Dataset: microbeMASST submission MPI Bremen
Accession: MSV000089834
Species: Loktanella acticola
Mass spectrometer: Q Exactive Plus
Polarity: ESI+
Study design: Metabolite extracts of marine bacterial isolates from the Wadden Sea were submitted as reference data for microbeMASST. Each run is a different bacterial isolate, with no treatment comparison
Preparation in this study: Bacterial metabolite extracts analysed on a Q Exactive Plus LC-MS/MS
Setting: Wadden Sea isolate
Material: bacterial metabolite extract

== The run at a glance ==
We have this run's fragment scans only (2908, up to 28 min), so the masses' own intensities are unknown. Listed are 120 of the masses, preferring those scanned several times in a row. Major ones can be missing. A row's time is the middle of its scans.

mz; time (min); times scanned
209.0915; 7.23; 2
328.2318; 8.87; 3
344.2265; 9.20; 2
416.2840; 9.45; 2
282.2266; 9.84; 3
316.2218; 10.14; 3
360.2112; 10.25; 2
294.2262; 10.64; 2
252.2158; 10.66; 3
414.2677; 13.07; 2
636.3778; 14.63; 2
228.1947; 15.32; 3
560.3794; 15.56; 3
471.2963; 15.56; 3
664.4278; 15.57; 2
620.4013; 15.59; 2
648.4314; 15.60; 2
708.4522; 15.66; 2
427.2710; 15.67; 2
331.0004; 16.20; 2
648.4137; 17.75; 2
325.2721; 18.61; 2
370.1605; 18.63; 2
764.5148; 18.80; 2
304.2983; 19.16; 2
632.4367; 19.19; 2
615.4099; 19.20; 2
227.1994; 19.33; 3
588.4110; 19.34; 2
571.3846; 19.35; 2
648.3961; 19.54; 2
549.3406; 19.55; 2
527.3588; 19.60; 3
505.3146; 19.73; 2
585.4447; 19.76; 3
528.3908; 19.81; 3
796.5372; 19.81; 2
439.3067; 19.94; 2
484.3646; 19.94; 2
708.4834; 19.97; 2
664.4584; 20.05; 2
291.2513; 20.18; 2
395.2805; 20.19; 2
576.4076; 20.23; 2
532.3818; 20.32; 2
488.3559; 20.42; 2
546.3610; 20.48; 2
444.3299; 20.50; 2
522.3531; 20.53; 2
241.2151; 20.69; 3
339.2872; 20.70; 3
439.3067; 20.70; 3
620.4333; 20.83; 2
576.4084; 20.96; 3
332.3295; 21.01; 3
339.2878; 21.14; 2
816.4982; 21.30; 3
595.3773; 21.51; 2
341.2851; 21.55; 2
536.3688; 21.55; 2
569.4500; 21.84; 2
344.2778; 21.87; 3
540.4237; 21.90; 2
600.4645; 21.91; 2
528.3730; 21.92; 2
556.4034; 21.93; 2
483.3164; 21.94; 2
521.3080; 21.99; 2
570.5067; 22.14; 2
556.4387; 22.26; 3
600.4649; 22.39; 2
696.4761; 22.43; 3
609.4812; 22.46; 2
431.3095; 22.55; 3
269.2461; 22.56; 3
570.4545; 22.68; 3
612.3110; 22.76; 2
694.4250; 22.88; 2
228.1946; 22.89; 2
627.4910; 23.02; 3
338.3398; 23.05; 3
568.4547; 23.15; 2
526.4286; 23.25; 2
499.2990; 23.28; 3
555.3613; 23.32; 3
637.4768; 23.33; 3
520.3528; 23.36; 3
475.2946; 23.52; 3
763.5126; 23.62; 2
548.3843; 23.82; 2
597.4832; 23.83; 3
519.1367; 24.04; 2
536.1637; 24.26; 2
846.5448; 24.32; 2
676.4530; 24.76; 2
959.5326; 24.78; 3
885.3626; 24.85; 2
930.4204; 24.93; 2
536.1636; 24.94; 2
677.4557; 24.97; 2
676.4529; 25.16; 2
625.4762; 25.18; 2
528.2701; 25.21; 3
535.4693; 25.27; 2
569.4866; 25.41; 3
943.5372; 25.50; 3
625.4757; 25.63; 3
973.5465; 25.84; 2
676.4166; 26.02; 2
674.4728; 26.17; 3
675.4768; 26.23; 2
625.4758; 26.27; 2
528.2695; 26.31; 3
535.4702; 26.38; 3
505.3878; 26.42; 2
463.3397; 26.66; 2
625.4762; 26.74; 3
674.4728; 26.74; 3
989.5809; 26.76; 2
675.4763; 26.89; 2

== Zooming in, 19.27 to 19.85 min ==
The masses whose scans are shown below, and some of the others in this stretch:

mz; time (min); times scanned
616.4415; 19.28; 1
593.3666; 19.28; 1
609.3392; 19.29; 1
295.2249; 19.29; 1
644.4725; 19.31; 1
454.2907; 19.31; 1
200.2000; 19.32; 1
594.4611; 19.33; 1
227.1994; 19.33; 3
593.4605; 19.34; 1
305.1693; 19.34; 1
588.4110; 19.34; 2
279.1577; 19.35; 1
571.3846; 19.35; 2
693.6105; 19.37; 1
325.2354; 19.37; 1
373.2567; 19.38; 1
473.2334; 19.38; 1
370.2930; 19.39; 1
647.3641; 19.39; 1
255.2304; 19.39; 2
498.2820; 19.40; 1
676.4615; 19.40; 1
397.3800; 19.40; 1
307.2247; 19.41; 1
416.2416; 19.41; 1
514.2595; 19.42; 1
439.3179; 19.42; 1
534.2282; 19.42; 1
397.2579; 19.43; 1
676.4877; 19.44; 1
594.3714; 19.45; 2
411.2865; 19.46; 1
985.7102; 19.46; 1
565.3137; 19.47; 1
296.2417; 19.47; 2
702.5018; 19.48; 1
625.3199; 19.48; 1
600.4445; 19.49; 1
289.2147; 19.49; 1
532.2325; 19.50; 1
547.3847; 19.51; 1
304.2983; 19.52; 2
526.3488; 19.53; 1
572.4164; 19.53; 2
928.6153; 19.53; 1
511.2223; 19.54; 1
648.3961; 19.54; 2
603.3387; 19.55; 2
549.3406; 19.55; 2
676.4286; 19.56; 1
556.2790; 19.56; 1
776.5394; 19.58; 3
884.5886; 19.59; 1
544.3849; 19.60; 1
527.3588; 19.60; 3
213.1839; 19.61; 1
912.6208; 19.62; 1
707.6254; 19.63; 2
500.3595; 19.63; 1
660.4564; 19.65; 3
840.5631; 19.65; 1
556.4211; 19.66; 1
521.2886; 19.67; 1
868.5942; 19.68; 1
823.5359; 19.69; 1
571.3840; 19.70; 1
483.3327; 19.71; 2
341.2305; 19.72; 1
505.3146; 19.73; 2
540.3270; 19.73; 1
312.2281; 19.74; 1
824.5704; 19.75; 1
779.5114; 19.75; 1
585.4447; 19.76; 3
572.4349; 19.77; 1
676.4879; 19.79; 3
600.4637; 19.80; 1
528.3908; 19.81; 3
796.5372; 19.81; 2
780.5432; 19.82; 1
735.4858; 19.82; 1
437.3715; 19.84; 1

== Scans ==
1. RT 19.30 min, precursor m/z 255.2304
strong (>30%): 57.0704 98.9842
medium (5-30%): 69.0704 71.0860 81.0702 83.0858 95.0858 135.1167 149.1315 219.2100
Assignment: Ion formula C16H31O2+; adduct and structure open. (p = 1.00). Likely class: Fatty Acyls.
Peak assignments:
- 219.2100 C16H27+ (loss of 2 H2O)
- 135.1167 C10H15+
- 95.0858 C7H11+ (loss of C9H20O2)
- 83.0858 C6H11+ (loss of C10H20O2)
- 81.0702 C6H9+ (loss of C10H22O2)
- 71.0860 C5H11+ (loss of C11H20O2)
- 69.0704 C5H9+ (loss of C11H22O2)
- 57.0704 C4H9+ (loss of C12H22O2)

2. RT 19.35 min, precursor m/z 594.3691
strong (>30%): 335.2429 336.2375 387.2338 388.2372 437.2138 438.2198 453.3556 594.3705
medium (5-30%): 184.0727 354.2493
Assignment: Unassigned.

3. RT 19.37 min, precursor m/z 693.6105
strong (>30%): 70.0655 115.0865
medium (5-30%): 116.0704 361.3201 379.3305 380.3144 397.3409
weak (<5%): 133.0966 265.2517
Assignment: Likely formula C42H80N2O5 ([M+H]+, ion C42H81N2O5+). (p = 0.98). Likely class: Carboxylic acids and derivatives.
Peak assignments:
- 397.3409 C23H45N2O3+
- 380.3144 C23H42NO3+
- 379.3305 C23H43N2O2+
- 361.3201 C23H41N2O+
- 265.2517 C18H33O+
- 133.0966 C5H13N2O2+
- 116.0704 C5H10NO2+
- 115.0865 C5H11N2O+
- 70.0655 C4H8N+
Structure candidates for C42H80N2O5 [M+H]+, most likely first:
- CCCCCCCCCCCCCCCC(CC(=O)NC(CCCN)C(=O)O)OC(=O)CCCCCCCCCC1CC1CCCCCC, p=0.24
- CCCCCCCCCC=CCCCCCCCC(=O)OC(CCCCCCCCC)CCCCCCCC(=O)NC(CCCN)C(=O)O, p=0.03
- CCCCCCCCC=CCCCCCCCCC(=O)OC(CCCCCCCCCCCCCCC)CC(=O)NC(CCCN)C(=O)O (in silico), p=0.03
- other, p=0.70

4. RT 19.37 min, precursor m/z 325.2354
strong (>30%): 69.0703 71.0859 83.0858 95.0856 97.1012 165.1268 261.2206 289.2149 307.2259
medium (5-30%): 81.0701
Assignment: Likely formula C19H32O4 ([M+H]+, ion C19H33O4+). (p = 0.90).
Peak assignments:
- 307.2259 C19H31O3+ (loss of H2O)
- 289.2149 C19H29O2+ (loss of 2 H2O)
- 261.2206 C18H29O+ (loss of CH2O2 + H2O)
- 165.1268 C11H17O+ (loss of C8H16O3)
- 97.1012 C7H13+
- 95.0856 C7H11+
- 83.0858 C6H11+
- 81.0701 C6H9+
- 71.0859 C5H11+
- 69.0703 C5H9+

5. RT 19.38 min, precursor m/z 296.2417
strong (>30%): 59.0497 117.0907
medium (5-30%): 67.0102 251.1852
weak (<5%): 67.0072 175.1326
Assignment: Likely formula C14H30O5 ([M+NH4]+, ion C14H34NO5+). (p = 0.70).
Peak assignments:
- 251.1852 C12H27O5+ (loss of C2H7N)
- 117.0907 C6H13O2+
- 59.0497 C3H7O+
Structure candidates for C14H30O5 [M+NH4]+, most likely first:
- CCOCC(C)OCC(C)OCC(C)OCC(C)O, p=0.27
- 2-[2-[2-(2-ethoxypropoxy)propoxy]propoxy]propan-1-ol, CCOC(C)COC(C)COC(C)COC(C)CO, p=0.08
- CCOCCCOCCCOCCCOCCCO (in silico), p=0.03
- other, p=0.62

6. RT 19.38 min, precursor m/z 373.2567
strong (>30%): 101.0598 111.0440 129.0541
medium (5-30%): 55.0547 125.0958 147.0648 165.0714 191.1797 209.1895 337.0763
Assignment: Likely formula C20H36O6 ([M+H]+, ion C20H37O6+). (p = 0.92).
Peak assignments:
- 209.1895 C14H25O+ (loss of C6H12O5)
- 191.1797 C14H23+ (loss of C6H14O6)
- 147.0648 C6H11O4+
- 129.0541 C6H9O3+
- 125.0958 C8H13O+
- 111.0440 C6H7O2+
- 101.0598 C5H9O2+
- 55.0547 C4H7+

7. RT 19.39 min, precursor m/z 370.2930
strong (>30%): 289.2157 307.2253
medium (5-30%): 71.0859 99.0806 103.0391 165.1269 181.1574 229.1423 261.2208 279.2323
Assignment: Ion formula C21H40NO4+; adduct and structure open. (p = 0.99).
Peak assignments:
- 307.2253 C19H31O3+
- 289.2157 C19H29O2+
- 279.2323 C18H31O2+ (loss of C3H9NO2)
- 261.2208 C18H29O+
- 229.1423 C12H21O4+ (loss of C9H19N)
- 165.1269 C11H17O+
- 103.0391 C4H7O3+
- 99.0806 C6H11O+
- 71.0859 C5H11+

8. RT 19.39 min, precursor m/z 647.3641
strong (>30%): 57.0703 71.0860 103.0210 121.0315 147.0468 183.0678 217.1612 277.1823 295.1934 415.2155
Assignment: By mass alone: 71.0860 C5H11+, 57.0703 C4H9+.

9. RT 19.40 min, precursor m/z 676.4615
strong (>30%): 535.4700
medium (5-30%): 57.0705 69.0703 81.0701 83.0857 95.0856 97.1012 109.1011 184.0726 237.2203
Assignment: Candidate ion formulas, none certain: C35H66NO11+, score 0.17. By mass alone: 109.1011 C8H13+, 97.1012 C7H13+, 95.0856 C7H11+, 83.0857 C6H11+, 81.0701 C6H9+, 69.0703 C5H9+.

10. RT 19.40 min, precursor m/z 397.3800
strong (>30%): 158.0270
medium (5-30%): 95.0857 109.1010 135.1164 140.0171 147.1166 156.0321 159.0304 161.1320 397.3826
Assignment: Best ion formula, uncertain: C29H49+. This scan alone may not settle the call. Much of the strong signal is not assigned to this ion.

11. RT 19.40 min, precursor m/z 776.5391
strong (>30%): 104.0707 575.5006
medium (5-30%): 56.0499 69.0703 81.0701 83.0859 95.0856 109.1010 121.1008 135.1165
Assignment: By mass alone: 135.1165 C10H15+, 121.1008 C9H13+, 109.1010 C8H13+, 104.0707 C4H10NO2+, 95.0856 C7H11+, 83.0859 C6H11+, 81.0701 C6H9+, 69.0703 C5H9+, 56.0499 C3H6N+.

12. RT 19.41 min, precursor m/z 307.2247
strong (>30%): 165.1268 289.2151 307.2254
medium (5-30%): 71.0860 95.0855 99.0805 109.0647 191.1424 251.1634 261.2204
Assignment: Appears at about the same time as scan 4, and together they fit one molecule, C19H32O4, as [M+H]+ there and [M+H-H2O]+ here. So this ion is probably C19H31O3+.
Peak assignments:
- 307.2254 C19H31O3+ (precursor)
- 289.2151 C19H29O2+ (loss of H2O)
- 261.2204 C18H29O+ (loss of CH2O2)
- 251.1634 C15H23O3+ (loss of C4H8)
- 191.1424 C13H19O+ (loss of C6H12O2)
- 165.1268 C11H17O+ (loss of C8H14O2)
- 109.0647 C7H9O+ (loss of C12H22O2)
- 99.0805 C6H11O+
- 95.0855 C7H11+
- 71.0860 C5H11+

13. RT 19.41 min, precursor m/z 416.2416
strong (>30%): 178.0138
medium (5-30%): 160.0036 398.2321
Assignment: Likely formula C19H39NO5S ([M+Na]+, ion C19H39NNaO5S+). (p = 0.98). Likely class: Fatty Acyls.
Peak assignments:
- 398.2321 C19H37NNaO4S+ (loss of H2O)

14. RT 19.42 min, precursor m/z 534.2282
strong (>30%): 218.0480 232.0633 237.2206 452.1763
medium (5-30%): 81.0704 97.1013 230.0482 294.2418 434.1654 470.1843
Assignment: By mass alone: 97.1013 C7H13+.

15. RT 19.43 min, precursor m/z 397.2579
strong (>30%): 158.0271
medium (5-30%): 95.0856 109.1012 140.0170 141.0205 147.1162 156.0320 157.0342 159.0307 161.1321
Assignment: By mass alone: 161.1321 C12H17+, 147.1162 C11H15+, 109.1012 C8H13+, 95.0856 C7H11+.

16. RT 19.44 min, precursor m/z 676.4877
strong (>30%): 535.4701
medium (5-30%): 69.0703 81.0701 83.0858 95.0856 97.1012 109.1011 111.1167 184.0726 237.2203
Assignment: Ion formula C36H71NO8P+; adduct and structure open. (p = 1.00). Likely class: Glycerophospholipids.
Peak assignments:
- 535.4701 C34H63O4+ (loss of C2H8NO4P)
- 237.2203 C16H29O+
- 184.0726 C5H15NO4P+
- 111.1167 C8H15+
- 109.1011 C8H13+
- 97.1012 C7H13+
- 95.0856 C7H11+
- 83.0858 C6H11+
- 81.0701 C6H9+
- 69.0703 C5H9+

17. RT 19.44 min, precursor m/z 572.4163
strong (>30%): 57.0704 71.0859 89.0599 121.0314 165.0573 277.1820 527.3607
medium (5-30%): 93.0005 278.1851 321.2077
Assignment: Neutral losses: C2H7N to 527.3607. By mass alone: 89.0599 C4H9O2+, 71.0859 C5H11+, 57.0704 C4H9+. Commonly read as 89.0599 (polyethylene glycol unit), though other structures fit.

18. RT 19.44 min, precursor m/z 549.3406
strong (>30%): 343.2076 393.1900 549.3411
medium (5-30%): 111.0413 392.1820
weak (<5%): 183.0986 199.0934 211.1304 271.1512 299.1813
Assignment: Likely formula C26H54O8S ([M+Na]+, ion C26H54NaO8S+). This ion alone may not settle the call. (p = 0.71).
Peak assignments:
- 549.3411 C26H54NaO8S+ (precursor)
- 393.1900 C16H34NaO7S+ (loss of C10H20O)
- 343.2076 C16H32NaO6+
- 211.1304 C10H20NaO3+
- 199.0934 C8H16NaO4+
- 183.0986 C8H16NaO3+
- 111.0413 C4H8NaO2+

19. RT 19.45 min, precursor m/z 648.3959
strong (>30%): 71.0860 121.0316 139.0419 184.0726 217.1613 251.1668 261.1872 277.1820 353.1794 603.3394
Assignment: ether phosphatidylcholine; PC O-28:8; C36H58NO7P; [M+H]+.
Peak assignments:
- 277.1820 C20H23N+•
- 251.1668 C18H21N+•
- 184.0726 C5H15NO4P+
- 71.0860 C5H11+

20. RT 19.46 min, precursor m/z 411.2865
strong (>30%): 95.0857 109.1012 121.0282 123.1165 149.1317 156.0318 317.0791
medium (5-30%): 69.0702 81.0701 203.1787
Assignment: Comes out with scan 13, and the two masses fit one molecule, C19H39NO5S, as [M+Na]+ there and [M+NH4]+ here. So this ion is probably C19H43N2O5S+.
Peak assignments:
- 203.1787 C15H23+
- 156.0318 C3H10NO4S+
- 149.1317 C11H17+
- 123.1165 C9H15+
- 121.0282 C7H5O2+
- 109.1012 C8H13+
- 95.0857 C7H11+
- 81.0701 C6H9+
- 69.0702 C5H9+

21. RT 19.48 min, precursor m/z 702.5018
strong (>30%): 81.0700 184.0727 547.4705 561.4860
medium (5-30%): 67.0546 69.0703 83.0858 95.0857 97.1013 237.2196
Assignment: Ion formula C38H73NO8P+; adduct and structure open. (p = 1.00). Likely class: Glycerophospholipids.
Peak assignments:
- 561.4860 C36H65O4+ (loss of C2H8NO4P)
- 547.4705 C35H63O4+ (loss of C3H10NO4P)
- 184.0727 C5H15NO4P+
- 97.1013 C7H13+
- 95.0857 C7H11+
- 83.0858 C6H11+
- 81.0700 C6H9+
- 69.0703 C5H9+
- 67.0546 C5H7+

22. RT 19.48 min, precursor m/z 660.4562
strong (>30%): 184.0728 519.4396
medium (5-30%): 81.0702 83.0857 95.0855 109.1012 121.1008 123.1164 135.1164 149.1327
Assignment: Ion formula C35H67NO8P+; adduct and structure open. (p = 1.00). Likely class: Glycerophospholipids.
Peak assignments:
- 519.4396 C33H59O4+ (loss of C2H8NO4P)
- 184.0728 C5H15NO4P+
- 149.1327 C11H17+
- 135.1164 C10H15+
- 123.1164 C9H15+
- 121.1008 C9H13+
- 109.1012 C8H13+
- 95.0855 C7H11+
- 83.0857 C6H11+
- 81.0702 C6H9+

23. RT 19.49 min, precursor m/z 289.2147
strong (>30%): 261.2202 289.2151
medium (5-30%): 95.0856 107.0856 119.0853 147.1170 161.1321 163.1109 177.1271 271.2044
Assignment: Ion formula C19H29O2+; adduct and structure open. (p = 1.00).
Peak assignments:
- 289.2151 C19H29O2+ (precursor)
- 271.2044 C19H27O+ (loss of H2O)
- 261.2202 C18H29O+ (loss of CO)
- 177.1271 C12H17O+ (loss of C7H12O)
- 163.1109 C11H15O+ (loss of C8H14O)
- 161.1321 C12H17+ (loss of C7H12O2)
- 147.1170 C11H15+ (loss of C8H14O2)
- 119.0853 C9H11+ (loss of C10H18O2)
- 107.0856 C8H11+ (loss of C11H18O2)
- 95.0856 C7H11+ (loss of C12H18O2)

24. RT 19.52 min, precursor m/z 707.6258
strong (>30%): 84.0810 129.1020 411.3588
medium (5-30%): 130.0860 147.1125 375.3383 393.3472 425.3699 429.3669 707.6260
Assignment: Likely formula C43H82N2O5 ([M+H]+, ion C43H83N2O5+). (p = 0.94). Likely class: Carboxylic acids and derivatives.
Peak assignments:
- 707.6260 C43H83N2O5+ (precursor)
- 429.3669 C24H49N2O4+
- 411.3588 C24H47N2O3+
- 393.3472 C24H45N2O2+
- 147.1125 C6H15N2O2+
- 130.0860 C6H12NO2+
- 129.1020 C6H13N2O+
- 84.0810 C5H10N+

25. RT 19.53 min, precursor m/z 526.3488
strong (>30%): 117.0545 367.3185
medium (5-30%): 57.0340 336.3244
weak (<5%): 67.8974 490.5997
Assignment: By mass alone: 117.0545 C5H9O3+, 57.0340 C3H5O+.

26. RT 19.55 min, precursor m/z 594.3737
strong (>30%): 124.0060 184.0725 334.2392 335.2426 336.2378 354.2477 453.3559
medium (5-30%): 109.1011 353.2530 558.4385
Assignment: Ion formula C29H57NO9P+; adduct and structure open. (p = 0.93). Likely class: Glycerophospholipids.
Peak assignments:
- 453.3559 C27H49O5+ (loss of C2H8NO4P)
- 336.2378 C16H34NO6+
- 335.2426 C17H35O6+
- 184.0725 C5H15NO4P+
- 109.1011 C8H13+

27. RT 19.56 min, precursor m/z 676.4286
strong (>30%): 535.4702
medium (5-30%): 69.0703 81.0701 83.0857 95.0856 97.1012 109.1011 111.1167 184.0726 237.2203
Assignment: Candidate ion formulas, none certain: C38H63NO7P+, score 0.18. By mass alone: 111.1167 C8H15+, 109.1011 C8H13+, 97.1012 C7H13+, 95.0856 C7H11+, 83.0857 C6H11+, 81.0701 C6H9+, 69.0703 C5H9+.

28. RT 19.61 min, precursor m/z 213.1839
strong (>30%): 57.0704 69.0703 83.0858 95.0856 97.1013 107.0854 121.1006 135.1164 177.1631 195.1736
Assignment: Ion formula C13H25O2+; adduct and structure open. (p = 1.00).
Peak assignments:
- 195.1736 C13H23O+ (loss of H2O)
- 177.1631 C13H21+ (loss of 2 H2O)
- 135.1164 C10H15+
- 107.0854 C8H11+
- 97.1013 C7H13+ (loss of C6H12O2)
- 95.0856 C7H11+ (loss of C6H14O2)
- 83.0858 C6H11+ (loss of C7H14O2)
- 69.0703 C5H9+ (loss of C8H16O2)
- 57.0704 C4H9+ (loss of C9H16O2)
Structure candidates, most likely first:
- 13-Hydroxytridecanoic acid, O=C(O)CCCCCCCCCCCCO as [M+H-H2O]+, p=0.04
- delta-Tridecalactone, CCCCCCCCC1CCCC(=O)O1 as [M+H]+, p=0.04
- 8-hydroxytridecanoic acid, CCCCCC(O)CCCCCCC(=O)O as [M+H-H2O]+, p=0.03
- other, p=0.89

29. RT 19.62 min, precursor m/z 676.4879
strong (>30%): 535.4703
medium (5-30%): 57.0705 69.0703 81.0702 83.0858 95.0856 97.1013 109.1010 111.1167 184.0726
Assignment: Ion formula C36H71NO8P+; adduct and structure open. (p = 1.00). Likely class: Glycerophospholipids.
Peak assignments:
- 535.4703 C34H63O4+ (loss of C2H8NO4P)
- 184.0726 C5H15NO4P+
- 111.1167 C8H15+
- 109.1010 C8H13+
- 97.1013 C7H13+
- 95.0856 C7H11+
- 83.0858 C6H11+
- 81.0702 C6H9+
- 69.0703 C5H9+
- 57.0705 C4H9+

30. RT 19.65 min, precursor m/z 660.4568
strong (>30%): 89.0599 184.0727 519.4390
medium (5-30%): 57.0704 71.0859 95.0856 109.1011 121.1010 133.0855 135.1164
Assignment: Ion formula C35H67NO8P+; adduct and structure open. (p = 1.00). Likely class: Glycerophospholipids.
Peak assignments:
- 519.4390 C33H59O4+ (loss of C2H8NO4P)
- 184.0727 C5H15NO4P+
- 135.1164 C10H15+
- 121.1010 C9H13+
- 109.1011 C8H13+
- 95.0856 C7H11+
- 71.0859 C5H11+
- 57.0704 C4H9+

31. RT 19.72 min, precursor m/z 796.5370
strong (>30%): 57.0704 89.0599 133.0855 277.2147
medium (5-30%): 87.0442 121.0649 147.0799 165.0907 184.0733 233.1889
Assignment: Likely formula C40H74O14 ([M+NH4]+, ion C40H78NO14+). (p = 0.96). Likely class: Benzene and substituted derivatives.
Peak assignments:
- 277.2147 C18H29O2+
- 233.1889 C16H25O+
- 165.0907 C10H13O2+
- 147.0799 C10H11O+
- 133.0855 C6H13O3+
- 121.0649 C8H9O+
- 89.0599 C4H9O2+
- 87.0442 C4H7O2+
- 57.0704 C4H9+
Structure candidates for C40H74O14 [M+NH4]+, most likely first:
- Triton X-100.13, CC(C)(C)CC(C)(C)c1ccc(OCCOCCOCCOCCOCCOCCOCCOCCOCCOCCOCCOCCOCCO)cc1, p=0.48
- CCCCCCCCc1ccc(OCCOCCOCCOCCOCCOCCOCCOCCOCCOCCOCCOCCOCCO)cc1, p=0.15
- other, p=0.37

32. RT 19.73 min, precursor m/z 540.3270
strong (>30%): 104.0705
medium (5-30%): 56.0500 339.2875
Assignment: Candidate ion formulas, none certain: C25H51NO9P+, score 0.79; C30H47NNaO6+, score 0.12. Top candidate: [M+H]+ of C25H50NO9P. If C25H51NO9P+: assigned ions: 339.2875 C21H39O3+, 104.0705 C4H10NO2+, 56.0500 C3H6N+.

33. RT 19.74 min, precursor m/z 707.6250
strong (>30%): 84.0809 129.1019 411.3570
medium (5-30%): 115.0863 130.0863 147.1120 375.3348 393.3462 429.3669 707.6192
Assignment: Likely formula C43H82N2O5 ([M+H]+, ion C43H83N2O5+). (p = 0.93). Likely class: Carboxylic acids and derivatives.
Peak assignments:
- 429.3669 C24H49N2O4+
- 411.3570 C24H47N2O3+
- 393.3462 C24H45N2O2+
- 147.1120 C6H15N2O2+
- 130.0863 C6H12NO2+
- 129.1019 C6H13N2O+
- 115.0863 C5H11N2O+
- 84.0809 C5H10N+

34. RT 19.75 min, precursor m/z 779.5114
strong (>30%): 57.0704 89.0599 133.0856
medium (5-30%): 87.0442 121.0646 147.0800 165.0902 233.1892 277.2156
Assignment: Elutes with scan 31, and the two masses fit one molecule, C40H74O14, as [M+NH4]+ there and [M+H]+ here. Tentatively Triton X-100.13, CC(C)(C)CC(C)(C)c1ccc(OCCOCCOCCOCCOCCOCCOCCOCCOCCOCCOCCOCCOCCO)cc1 (C40H74O14, [M+H]+). (p = 0.54). Likely class: Benzene and substituted derivatives.
Peak assignments:
- 277.2156 C18H29O2+
- 233.1892 C16H25O+
- 165.0902 C10H13O2+
- 147.0800 C10H11O+
- 133.0856 C6H13O3+
- 121.0646 C8H9O+
- 89.0599 C4H9O2+
- 87.0442 C4H7O2+
- 57.0704 C4H9+
Structure candidates for C40H74O14 [M+H]+, most likely first:
- Triton X-100.13, CC(C)(C)CC(C)(C)c1ccc(OCCOCCOCCOCCOCCOCCOCCOCCOCCOCCOCCOCCOCCO)cc1, p=0.54
- CCCCCCCCc1ccc(OCCOCCOCCOCCOCCOCCOCCOCCOCCOCCOCCOCCOCCO)cc1, p=0.05
- other, p=0.41

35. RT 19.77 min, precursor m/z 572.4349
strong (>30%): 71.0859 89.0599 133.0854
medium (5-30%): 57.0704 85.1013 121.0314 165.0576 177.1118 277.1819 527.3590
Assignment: Likely formula C28H58O10 ([M+NH4]+, ion C28H62NO10+). (p = 0.95). Likely class: Organooxygen compounds.
Peak assignments:
- 177.1118 C8H17O4+
- 133.0854 C6H13O3+
- 89.0599 C4H9O2+
- 85.1013 C6H13+
- 71.0859 C5H11+
- 57.0704 C4H9+
Structure candidates for C28H58O10 [M+NH4]+, most likely first:
- CCCCCCCCCCOCCOCCOCCOCCOCCOCCOCCOCCOCCO, p=0.53
- CC(C)CCCCCCCOCCOCCOCCOCCOCCOCCOCCOCCOCCO, p=0.04
- other, p=0.43

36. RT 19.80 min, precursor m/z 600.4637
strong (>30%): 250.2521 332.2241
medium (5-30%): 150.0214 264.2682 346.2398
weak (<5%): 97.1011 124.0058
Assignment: Ion formula C34H66NO5S+; adduct and structure open. (p = 0.91). Likely class: Fatty Acyls.
Peak assignments:
- 346.2398 C18H36NO3S+
- 332.2241 C17H34NO3S+
- 264.2682 C18H34N+
- 250.2521 C17H32N+
- 150.0214 C4H8NO3S+
- 124.0058 C2H6NO3S+
- 97.1011 C7H13+
Structure candidates, most likely first:
- Flavocristamide A, CC(C)CCCCCCCCCC=CC(O)C(CS(=O)(=O)O)NC(=O)CC(O)CCCCCCCCCCCC(C)C as [M+H-H2O]+, p=0.19
- CCCCCCCC=CCCCCCCCC(=O)NC(CS(=O)(=O)O)C(O)C=CCCCCCCCCCCCC as [M+H]+, p=0.05
- other, p=0.76

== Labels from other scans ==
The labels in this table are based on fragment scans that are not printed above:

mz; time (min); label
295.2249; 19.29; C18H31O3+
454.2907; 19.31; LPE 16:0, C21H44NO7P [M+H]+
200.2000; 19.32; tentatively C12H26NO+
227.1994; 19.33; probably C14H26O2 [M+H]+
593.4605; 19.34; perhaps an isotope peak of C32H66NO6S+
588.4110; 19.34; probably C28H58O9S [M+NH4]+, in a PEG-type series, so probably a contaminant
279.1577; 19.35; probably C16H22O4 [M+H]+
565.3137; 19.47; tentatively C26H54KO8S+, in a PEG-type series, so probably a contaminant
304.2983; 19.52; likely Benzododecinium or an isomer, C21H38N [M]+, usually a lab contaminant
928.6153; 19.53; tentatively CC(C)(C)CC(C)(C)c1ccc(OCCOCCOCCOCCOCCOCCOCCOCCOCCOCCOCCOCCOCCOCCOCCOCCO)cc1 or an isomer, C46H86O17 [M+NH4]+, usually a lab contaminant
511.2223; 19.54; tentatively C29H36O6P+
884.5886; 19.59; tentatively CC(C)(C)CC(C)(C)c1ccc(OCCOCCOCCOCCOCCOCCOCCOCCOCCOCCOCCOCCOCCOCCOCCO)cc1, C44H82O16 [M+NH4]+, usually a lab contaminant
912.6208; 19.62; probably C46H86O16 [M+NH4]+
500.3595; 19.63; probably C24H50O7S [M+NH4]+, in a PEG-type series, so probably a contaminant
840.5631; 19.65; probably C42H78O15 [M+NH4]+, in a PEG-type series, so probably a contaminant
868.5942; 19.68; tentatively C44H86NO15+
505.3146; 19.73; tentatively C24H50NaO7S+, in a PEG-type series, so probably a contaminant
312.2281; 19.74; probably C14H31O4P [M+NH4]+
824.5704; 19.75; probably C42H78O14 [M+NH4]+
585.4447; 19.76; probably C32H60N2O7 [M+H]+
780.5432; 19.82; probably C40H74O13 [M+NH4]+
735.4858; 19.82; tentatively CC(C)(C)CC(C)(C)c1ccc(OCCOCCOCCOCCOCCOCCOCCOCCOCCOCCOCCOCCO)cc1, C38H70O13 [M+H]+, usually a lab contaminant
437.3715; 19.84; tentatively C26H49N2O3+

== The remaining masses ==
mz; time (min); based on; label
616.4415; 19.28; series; probably a PEG-type polymer or detergent, one of a series with steps of C2H4O
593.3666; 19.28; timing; probably [M+Na]+ of the molecule that gives 588.4110 (C28H58O9S), in a PEG-type series, so probably a contaminant
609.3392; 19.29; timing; probably [M+K]+ of the molecule that gives 588.4110 (C28H58O9S), in a PEG-type series, so probably a contaminant
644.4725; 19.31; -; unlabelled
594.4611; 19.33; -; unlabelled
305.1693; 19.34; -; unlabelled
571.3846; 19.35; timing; probably [M+H]+ of the molecule that gives 588.4110 (C28H58O9S), in a PEG-type series, so probably a contaminant
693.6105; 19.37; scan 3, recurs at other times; probably C42H80N2O5 [M+H]+ (perhaps background, or a peak's tail)
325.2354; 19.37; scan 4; probably C19H32O4 [M+H]+
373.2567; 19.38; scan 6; probably C20H36O6 [M+H]+
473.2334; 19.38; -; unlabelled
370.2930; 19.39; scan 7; C21H40NO4+
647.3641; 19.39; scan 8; unlabelled
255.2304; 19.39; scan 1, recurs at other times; C16H31O2+ (perhaps background, or a peak's tail)
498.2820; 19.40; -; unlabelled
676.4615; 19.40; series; probably a PEG-type polymer or detergent, one of a series with steps of C2H4O
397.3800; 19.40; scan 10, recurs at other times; tentatively C29H49+ (the spectrum may be mixed) (perhaps background, or a peak's tail)
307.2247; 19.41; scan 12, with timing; probably [M+H-H2O]+ of the molecule that gives 325.2354 (C19H32O4)
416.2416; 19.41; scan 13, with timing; probably [M+Na]+ of the molecule that gives 411.2865 (C19H39NO5S)
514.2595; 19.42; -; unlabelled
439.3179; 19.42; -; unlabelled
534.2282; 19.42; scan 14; unlabelled
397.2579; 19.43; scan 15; unlabelled
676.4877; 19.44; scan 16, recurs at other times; C36H71NO8P+ (perhaps background, or a peak's tail)
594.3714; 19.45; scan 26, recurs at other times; C29H57NO9P+ (perhaps background, or a peak's tail)
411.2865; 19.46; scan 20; probably C19H39NO5S [M+NH4]+
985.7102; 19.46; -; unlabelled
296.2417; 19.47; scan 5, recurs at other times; probably C14H30O5 [M+NH4]+ (perhaps background, or a peak's tail)
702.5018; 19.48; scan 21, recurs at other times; C38H73NO8P+ (perhaps background, or a peak's tail)
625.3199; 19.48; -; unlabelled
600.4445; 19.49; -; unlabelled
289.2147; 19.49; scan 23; C19H29O2+
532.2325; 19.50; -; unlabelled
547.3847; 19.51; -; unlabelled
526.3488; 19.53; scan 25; unlabelled
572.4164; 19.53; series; probably a PEG-type polymer or detergent, one of a series with steps of C2H4O
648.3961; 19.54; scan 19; PC O-28:8, C36H58NO7P [M+H]+
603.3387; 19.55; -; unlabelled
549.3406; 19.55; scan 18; probably C26H54O8S [M+Na]+, in a PEG-type series, so probably a contaminant
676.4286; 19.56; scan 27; unlabelled
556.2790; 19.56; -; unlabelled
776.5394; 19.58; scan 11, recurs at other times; unlabelled (perhaps background, or a peak's tail)
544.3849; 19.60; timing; probably [M+NH4]+ of the molecule that gives 549.3406 (C26H54O8S), in a PEG-type series, so probably a contaminant
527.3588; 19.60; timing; probably [M+H]+ of the molecule that gives 549.3406 (C26H54O8S), in a PEG-type series, so probably a contaminant
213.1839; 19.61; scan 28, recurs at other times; C13H25O2+ (perhaps background, or a peak's tail)
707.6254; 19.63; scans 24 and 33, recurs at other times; probably C43H82N2O5 [M+H]+ (perhaps background, or a peak's tail)
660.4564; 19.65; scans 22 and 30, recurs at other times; C35H67NO8P+ (perhaps background, or a peak's tail)
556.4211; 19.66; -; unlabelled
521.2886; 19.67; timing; probably [M+K]+ of the molecule that gives 500.3595 (C24H50O7S), in a PEG-type series, so probably a contaminant
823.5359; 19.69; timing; probably [M+H]+ of the molecule that gives 840.5631 (C42H78O15), in a PEG-type series, so probably a contaminant
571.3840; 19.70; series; probably a PEG-type polymer or detergent, one of a series with steps of C2H4O
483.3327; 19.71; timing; probably [M+H]+ of the molecule that gives 500.3595 (C24H50O7S), in a PEG-type series, so probably a contaminant
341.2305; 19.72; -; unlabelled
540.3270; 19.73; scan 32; unlabelled
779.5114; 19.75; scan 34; tentatively Triton X-100.13, C40H74O14 [M+H]+, usually a lab contaminant
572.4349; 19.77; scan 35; probably C28H58O10 [M+NH4]+
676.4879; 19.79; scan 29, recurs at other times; C36H71NO8P+ (perhaps background, or a peak's tail)
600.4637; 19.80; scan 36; C34H66NO5S+
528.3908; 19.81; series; probably a PEG-type polymer or detergent, one of a series with steps of C2H4O
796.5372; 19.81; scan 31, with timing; probably [M+NH4]+ of the molecule that gives 779.5114 (tentatively Triton X-100.13), usually a lab contaminant

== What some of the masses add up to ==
- At 19.34 min, 4 masses probably come from one molecule, C28H58O9S, in a PEG-type series, so probably a contaminant: 588.4110 [M+NH4]+, 571.3846 [M+H]+, 593.3666 [M+Na]+ and 609.3392 [M+K]+.
- At 19.37 min, 2 masses probably come from one molecule, C19H32O4: 325.2354 [M+H]+ and 307.2247 [M+H-H2O]+.
- At 19.46 min, 2 masses probably come from one molecule, C19H39NO5S: 411.2865 [M+NH4]+ and 416.2416 [M+Na]+.
- At 19.55 min, 3 masses probably come from one molecule, C26H54O8S, in a PEG-type series, so probably a contaminant: 549.3406 [M+Na]+, 527.3588 [M+H]+ and 544.3849 [M+NH4]+.
- At 19.63 min, 3 masses probably come from one molecule, C24H50O7S, in a PEG-type series, so probably a contaminant: 500.3595 [M+NH4]+, 483.3327 [M+H]+ and 521.2886 [M+K]+.
- At 19.65 min, 2 masses probably come from one molecule, C42H78O15, in a PEG-type series, so probably a contaminant: 840.5631 [M+NH4]+ and 823.5359 [M+H]+.
- At 19.75 min, 2 masses probably come from one molecule, tentatively Triton X-100.13 (C40H74O14), usually a lab contaminant: 779.5114 [M+H]+ and 796.5372 [M+NH4]+.